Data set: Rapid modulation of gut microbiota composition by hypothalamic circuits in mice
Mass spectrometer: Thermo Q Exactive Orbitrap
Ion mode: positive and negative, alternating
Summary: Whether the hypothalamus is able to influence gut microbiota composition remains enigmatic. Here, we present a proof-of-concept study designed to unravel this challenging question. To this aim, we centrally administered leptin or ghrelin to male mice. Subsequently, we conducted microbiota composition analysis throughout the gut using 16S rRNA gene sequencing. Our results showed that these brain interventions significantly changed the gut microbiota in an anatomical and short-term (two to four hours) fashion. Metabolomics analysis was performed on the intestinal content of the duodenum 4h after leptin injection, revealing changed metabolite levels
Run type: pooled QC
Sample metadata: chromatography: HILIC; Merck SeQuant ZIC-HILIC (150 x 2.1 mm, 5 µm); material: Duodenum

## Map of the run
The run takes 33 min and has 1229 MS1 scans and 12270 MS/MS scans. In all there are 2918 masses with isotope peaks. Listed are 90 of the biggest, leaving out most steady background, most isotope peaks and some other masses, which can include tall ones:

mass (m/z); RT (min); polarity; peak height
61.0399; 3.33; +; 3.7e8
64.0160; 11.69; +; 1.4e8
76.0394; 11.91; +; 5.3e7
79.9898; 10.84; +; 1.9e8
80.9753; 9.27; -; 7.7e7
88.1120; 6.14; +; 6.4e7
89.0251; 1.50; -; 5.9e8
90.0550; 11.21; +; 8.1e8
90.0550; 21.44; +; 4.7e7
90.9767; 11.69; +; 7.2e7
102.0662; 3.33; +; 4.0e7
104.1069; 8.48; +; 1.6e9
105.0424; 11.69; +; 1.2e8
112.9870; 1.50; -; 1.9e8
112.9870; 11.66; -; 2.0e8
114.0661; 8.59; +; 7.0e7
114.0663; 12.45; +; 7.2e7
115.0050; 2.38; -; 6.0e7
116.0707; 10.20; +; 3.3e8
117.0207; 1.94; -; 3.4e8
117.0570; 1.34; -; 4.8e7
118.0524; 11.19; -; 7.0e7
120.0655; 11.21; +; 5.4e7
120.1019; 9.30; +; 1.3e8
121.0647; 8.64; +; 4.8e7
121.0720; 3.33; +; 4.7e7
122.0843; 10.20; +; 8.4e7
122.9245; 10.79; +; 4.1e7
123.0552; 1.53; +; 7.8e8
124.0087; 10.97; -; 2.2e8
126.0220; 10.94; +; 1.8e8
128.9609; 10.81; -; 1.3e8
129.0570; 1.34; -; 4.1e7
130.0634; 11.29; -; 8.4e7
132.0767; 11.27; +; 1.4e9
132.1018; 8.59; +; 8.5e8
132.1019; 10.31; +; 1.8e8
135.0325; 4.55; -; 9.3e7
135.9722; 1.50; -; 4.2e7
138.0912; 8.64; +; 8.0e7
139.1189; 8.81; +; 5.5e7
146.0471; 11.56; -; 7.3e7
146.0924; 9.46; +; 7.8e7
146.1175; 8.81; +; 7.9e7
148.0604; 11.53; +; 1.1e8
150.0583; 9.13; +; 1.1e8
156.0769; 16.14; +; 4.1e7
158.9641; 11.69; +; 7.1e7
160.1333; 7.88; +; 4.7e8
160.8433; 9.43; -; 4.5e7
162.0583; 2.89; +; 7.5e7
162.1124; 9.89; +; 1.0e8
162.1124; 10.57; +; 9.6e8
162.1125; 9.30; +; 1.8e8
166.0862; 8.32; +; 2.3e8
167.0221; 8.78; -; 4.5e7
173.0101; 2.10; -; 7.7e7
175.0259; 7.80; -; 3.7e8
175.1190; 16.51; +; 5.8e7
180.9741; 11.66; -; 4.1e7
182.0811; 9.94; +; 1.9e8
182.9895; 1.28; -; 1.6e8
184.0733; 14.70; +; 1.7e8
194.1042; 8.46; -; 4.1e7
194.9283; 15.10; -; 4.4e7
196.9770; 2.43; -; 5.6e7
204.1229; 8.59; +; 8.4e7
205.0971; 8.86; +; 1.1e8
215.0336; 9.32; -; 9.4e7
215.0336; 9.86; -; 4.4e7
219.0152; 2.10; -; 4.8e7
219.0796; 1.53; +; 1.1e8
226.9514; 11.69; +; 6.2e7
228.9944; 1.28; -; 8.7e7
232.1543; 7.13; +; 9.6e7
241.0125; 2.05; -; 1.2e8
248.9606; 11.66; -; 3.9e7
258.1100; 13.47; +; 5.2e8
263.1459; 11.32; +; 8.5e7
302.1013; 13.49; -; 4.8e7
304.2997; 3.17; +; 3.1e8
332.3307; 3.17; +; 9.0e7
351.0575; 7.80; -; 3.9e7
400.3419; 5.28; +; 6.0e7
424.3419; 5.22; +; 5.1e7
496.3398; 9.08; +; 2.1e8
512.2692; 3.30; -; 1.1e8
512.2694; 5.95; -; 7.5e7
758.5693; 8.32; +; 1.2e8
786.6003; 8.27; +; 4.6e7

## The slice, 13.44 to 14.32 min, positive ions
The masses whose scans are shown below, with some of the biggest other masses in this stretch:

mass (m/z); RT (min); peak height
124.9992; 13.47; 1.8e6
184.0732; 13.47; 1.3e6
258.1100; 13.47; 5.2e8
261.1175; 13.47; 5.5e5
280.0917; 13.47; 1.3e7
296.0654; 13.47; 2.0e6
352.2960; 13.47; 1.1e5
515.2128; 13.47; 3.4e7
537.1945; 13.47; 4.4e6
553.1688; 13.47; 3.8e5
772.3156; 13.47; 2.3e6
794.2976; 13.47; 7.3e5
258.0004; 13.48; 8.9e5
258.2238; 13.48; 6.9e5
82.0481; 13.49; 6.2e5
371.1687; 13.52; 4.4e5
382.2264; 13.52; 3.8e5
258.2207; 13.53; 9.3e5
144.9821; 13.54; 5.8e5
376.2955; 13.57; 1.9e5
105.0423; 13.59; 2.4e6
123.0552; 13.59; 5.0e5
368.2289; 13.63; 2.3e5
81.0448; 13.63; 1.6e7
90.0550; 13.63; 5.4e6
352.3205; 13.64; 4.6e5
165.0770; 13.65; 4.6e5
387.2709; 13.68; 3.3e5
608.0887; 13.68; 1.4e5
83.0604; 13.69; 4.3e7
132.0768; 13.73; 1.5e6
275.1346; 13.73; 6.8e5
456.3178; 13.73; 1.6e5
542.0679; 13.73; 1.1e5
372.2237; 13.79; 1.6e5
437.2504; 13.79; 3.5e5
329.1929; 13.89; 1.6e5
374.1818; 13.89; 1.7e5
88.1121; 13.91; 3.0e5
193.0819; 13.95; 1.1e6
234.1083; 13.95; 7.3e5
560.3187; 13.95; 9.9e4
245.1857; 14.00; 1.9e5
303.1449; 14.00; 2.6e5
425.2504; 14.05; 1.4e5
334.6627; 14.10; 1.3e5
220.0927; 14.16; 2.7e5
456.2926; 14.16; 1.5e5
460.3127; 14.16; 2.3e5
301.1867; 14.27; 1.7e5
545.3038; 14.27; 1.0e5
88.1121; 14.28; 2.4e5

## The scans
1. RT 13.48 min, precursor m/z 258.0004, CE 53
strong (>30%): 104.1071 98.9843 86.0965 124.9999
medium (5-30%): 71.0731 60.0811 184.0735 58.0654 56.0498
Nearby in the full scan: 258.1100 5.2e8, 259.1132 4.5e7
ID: Fragments with one fitting formula: 56.0498 C3H6N+. The spectrum may be mixed.

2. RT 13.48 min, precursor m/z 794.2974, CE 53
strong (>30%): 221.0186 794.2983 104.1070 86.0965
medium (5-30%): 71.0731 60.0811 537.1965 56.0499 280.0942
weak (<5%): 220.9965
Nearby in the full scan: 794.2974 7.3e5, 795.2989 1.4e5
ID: Fragments with one fitting formula: 104.1070 C5H14NO+, 86.0965 C5H12N+, 60.0811 C3H10N+, 56.0499 C3H6N+.

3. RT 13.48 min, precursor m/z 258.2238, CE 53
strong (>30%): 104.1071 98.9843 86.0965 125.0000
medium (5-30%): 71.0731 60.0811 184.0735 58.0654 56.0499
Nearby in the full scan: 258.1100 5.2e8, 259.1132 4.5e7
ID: Fragments with one fitting formula: 86.0965 C5H12N+, 60.0811 C3H10N+, 58.0654 C3H8N+, 56.0499 C3H6N+. The spectrum may be mixed.

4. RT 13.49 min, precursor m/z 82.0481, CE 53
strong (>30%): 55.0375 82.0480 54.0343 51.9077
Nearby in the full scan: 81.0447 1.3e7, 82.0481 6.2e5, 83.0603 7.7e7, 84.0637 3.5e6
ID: Composition C4H5N2+; not identified further. The selected precursor is its M+1 isotope peak.

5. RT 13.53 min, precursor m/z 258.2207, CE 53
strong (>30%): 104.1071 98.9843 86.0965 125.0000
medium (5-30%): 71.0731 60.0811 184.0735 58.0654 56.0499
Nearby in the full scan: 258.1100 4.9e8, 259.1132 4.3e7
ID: Fragments with one fitting formula: 86.0965 C5H12N+, 60.0811 C3H10N+, 58.0654 C3H8N+, 56.0499 C3H6N+. The spectrum may be mixed.

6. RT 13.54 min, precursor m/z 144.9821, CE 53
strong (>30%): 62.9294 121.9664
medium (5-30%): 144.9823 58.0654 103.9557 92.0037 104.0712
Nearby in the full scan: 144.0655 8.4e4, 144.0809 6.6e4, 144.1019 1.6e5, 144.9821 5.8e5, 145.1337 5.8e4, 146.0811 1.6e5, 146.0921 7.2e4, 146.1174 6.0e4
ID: Likely inorganic or metal-containing ion.

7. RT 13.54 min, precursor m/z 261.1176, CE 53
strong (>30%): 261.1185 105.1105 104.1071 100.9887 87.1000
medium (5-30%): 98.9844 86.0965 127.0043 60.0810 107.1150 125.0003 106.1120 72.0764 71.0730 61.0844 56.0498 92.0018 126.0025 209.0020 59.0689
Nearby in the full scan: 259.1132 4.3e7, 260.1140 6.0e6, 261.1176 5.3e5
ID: Fragments with one fitting formula: 104.1071 C5H14NO+, 60.0810 C3H10N+, 56.0498 C3H6N+.

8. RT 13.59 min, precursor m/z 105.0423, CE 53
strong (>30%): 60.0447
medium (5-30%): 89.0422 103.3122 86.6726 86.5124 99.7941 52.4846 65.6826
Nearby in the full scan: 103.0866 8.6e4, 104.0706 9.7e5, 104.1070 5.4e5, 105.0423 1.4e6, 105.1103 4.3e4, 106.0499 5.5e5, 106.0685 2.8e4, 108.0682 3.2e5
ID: Ion formula probably C4H6N2Na+. This scan alone may not settle the call. Much of the strong signal is not assigned to this ion.

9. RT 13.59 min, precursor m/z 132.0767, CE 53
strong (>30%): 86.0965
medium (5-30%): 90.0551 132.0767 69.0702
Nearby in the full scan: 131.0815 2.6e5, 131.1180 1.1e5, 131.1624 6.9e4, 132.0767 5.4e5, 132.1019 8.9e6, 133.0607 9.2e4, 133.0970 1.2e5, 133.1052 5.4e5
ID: Composition C4H10N3O2+; not identified further. Much of the strong signal is not assigned to this ion. The spectrum may be mixed.

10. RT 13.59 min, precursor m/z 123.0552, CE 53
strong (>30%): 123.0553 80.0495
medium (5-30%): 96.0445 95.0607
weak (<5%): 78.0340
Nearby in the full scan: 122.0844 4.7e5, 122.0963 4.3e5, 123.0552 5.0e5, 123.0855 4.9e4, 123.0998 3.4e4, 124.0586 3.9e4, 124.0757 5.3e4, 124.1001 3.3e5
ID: [M+H]+ of C6H6N2O; a weak lead is Nicotinamide, NC(=O)c1cccnc1 or something close to it. Class: Pyridines and derivatives.
Possible structures for C6H6N2O [M+H]+ (probability):
- Nicotinamide, NC(=O)c1cccnc1: 0.46
- Isonicotinamide, NC(=O)c1ccncc1: 0.04
- other: 0.50
Peak formulas, by exact mass:
- 123.0553 C6H7N2O+ (precursor)
- 96.0445 C5H6NO+
- 95.0607 C5H7N2+
- 80.0495 C5H6N+
- 78.0340 C5H4N+

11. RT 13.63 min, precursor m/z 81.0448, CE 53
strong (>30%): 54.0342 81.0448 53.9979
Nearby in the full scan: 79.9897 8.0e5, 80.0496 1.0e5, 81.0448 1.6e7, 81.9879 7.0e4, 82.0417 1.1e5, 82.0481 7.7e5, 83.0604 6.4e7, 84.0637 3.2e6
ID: Likely formula C4H4N2 ([M+H]+, ion C4H5N2+).
Possible structures for C4H4N2 [M+H]+ (probability):
- Pyrimidine, c1cncnc1: 0.15
- Pyridazine, c1ccnnc1: 0.07
- Pyrazine, c1cnccn1: 0.07
- other: 0.71
Peak formulas, by exact mass:
- 81.0448 C4H5N2+ (precursor)
- 54.0342 C3H4N+

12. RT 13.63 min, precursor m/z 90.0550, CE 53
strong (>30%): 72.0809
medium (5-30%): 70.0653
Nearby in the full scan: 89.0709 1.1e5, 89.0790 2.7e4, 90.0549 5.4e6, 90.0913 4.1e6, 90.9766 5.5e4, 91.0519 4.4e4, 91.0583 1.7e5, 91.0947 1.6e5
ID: Composition C3H8NO2+; not identified further. Possibly formed in the source. Much of the strong signal is not assigned to this ion.

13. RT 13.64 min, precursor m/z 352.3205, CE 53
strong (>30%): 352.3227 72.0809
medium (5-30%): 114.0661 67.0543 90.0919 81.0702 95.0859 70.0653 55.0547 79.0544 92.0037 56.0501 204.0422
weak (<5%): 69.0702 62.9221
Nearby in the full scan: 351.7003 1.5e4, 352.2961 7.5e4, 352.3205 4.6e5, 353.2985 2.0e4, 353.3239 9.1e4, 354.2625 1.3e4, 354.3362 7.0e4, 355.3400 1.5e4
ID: [M+H]+ of C22H41NO2; a weak lead is 2-(dimethylamino)ethyl (9Z,12Z)-octadeca-9,12-dienoate, CCCCCC=CCC=CCCCCCCCC(=O)OCCN(C)C or something close to it. Class: Fatty Acyls.
Peak formulas, by exact mass:
- 352.3227 C22H42NO2+ (precursor)
- 95.0859 C7H11+
- 90.0919 C4H12NO+
- 81.0702 C6H9+
- 79.0544 C6H7+
- 72.0809 C4H10N+
- 70.0653 C4H8N+
- 69.0702 C5H9+
- 67.0543 C5H7+
- 56.0501 C3H6N+
- 55.0547 C4H7+

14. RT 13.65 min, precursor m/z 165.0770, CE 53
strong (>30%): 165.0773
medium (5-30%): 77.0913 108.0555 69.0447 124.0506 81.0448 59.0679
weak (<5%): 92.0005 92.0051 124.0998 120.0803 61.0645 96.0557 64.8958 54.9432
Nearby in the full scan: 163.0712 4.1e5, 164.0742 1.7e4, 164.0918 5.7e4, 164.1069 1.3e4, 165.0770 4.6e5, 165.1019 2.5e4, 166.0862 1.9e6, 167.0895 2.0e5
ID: Ion formula probably C7H9N4O+.

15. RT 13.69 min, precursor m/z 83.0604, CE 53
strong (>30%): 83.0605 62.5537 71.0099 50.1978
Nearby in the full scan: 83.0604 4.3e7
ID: Composition C4H7N2+; not identified further. This scan alone may not settle the call. Much of the strong signal is not assigned to this ion.

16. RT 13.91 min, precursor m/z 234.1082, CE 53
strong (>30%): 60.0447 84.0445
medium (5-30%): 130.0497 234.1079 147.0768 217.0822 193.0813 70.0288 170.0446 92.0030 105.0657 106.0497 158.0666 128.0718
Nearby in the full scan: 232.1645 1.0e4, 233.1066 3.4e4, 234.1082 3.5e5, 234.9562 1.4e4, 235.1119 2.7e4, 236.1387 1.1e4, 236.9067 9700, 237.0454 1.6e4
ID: [M+H]+ of C8H15N3O5; a weak lead is Ser-Gln, NC(=O)CCC(NC(=O)C(N)CO)C(=O)O or something close to it. Class: Carboxylic acids and derivatives.
Peak formulas, by exact mass:
- 234.1079 C8H16N3O5+ (precursor)
- 217.0822 C8H13N2O5+
- 193.0813 C6H13N2O5+
- 170.0446 C7H8NO4+
- 147.0768 C5H11N2O3+
- 130.0497 C5H8NO3+
- 106.0497 C3H8NO3+
- 105.0657 C3H9N2O2+
- 84.0445 C4H6NO+
- 70.0288 C3H4NO+
- 60.0447 C2H6NO+

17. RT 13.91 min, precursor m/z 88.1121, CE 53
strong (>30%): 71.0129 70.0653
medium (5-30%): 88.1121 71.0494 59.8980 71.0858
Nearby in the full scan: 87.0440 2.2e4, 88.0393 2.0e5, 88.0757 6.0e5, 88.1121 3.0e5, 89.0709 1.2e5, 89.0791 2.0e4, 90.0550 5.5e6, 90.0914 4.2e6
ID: Composition C5H14N+; not identified further. The spectrum may be mixed.

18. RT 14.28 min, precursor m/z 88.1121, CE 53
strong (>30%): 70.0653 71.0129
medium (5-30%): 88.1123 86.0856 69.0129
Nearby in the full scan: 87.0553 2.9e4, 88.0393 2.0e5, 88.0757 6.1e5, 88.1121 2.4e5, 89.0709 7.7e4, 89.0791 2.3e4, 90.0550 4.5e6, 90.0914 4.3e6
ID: Ion formula probably C5H14N+. The spectrum may be mixed.

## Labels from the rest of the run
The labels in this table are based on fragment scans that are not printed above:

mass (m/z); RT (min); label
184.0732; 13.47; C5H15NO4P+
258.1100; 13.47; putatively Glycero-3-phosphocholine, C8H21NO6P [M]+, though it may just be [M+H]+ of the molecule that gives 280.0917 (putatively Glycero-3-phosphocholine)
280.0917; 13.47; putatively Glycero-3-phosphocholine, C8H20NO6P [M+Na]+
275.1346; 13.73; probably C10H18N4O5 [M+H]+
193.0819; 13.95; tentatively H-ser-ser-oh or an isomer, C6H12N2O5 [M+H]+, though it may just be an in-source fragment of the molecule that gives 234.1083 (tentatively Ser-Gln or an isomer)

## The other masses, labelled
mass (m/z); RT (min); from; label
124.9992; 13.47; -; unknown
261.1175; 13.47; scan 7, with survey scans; probably an isotope peak of 258.1100
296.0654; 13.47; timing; probably [M+K]+ of the molecule that gives 280.0917 (putatively Glycero-3-phosphocholine)
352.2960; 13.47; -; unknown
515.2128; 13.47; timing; probably [2M+H]+ of the molecule that gives 280.0917 (putatively Glycero-3-phosphocholine)
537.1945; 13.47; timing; probably [2M+Na]+ of the molecule that gives 280.0917 (putatively Glycero-3-phosphocholine)
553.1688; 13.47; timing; probably [2M+K]+ of the molecule that gives 280.0917 (putatively Glycero-3-phosphocholine)
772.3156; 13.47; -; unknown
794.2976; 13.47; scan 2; unknown
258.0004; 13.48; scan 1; unknown
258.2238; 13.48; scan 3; unknown
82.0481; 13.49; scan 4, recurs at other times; perhaps an isotope peak of C4H5N2+ (perhaps background, or a peak's tail)
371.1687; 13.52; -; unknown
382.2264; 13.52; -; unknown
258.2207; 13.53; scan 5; unknown
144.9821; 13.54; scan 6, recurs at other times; probably an inorganic or metal-containing ion (perhaps background, or a peak's tail)
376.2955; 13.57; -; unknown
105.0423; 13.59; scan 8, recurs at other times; tentatively C4H6N2Na+ (the spectrum may be mixed) (perhaps background, or a peak's tail)
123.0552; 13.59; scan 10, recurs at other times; tentatively Nicotinamide or an isomer, C6H6N2O [M+H]+ (perhaps background, or a peak's tail)
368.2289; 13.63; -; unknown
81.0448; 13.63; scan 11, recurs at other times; probably C4H4N2 [M+H]+ (perhaps background, or a peak's tail)
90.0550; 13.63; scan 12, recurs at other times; probably C3H8NO2+ (the spectrum may be mixed) (perhaps background, or a peak's tail)
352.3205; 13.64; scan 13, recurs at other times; tentatively 2-(dimethylamino)ethyl (9Z,12Z)-octadeca-9,12-dienoate or an isomer, C22H41NO2 [M+H]+ (perhaps background, or a peak's tail)
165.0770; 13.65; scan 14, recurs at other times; tentatively C7H9N4O+ (perhaps background, or a peak's tail)
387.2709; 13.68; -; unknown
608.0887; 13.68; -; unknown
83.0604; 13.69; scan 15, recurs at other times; probably C4H7N2+ (the spectrum may be mixed) (perhaps background, or a peak's tail)
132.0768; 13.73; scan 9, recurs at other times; probably C4H10N3O2+ (the spectrum may be mixed) (perhaps background, or a peak's tail)
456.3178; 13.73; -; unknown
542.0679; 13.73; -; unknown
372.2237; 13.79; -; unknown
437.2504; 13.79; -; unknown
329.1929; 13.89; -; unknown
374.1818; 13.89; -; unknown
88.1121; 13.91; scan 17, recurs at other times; probably C5H14N+ (the spectrum may be mixed) (perhaps background, or a peak's tail)
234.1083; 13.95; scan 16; tentatively Ser-Gln or an isomer, C8H15N3O5 [M+H]+
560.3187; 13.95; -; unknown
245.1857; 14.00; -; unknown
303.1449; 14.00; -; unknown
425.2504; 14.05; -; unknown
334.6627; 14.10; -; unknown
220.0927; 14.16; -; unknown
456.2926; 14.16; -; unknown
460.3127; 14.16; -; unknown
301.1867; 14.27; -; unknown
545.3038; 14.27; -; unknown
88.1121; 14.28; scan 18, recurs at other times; tentatively C5H14N+ (the spectrum may be mixed) (perhaps background, or a peak's tail)

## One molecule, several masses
- At 13.47 min, 5 masses probably come from one molecule, putatively Glycero-3-phosphocholine (C8H20NO6P): 280.0917 [M+Na]+, 296.0654 [M+K]+, 515.2128 [2M+H]+, 537.1945 [2M+Na]+ and 553.1688 [2M+K]+.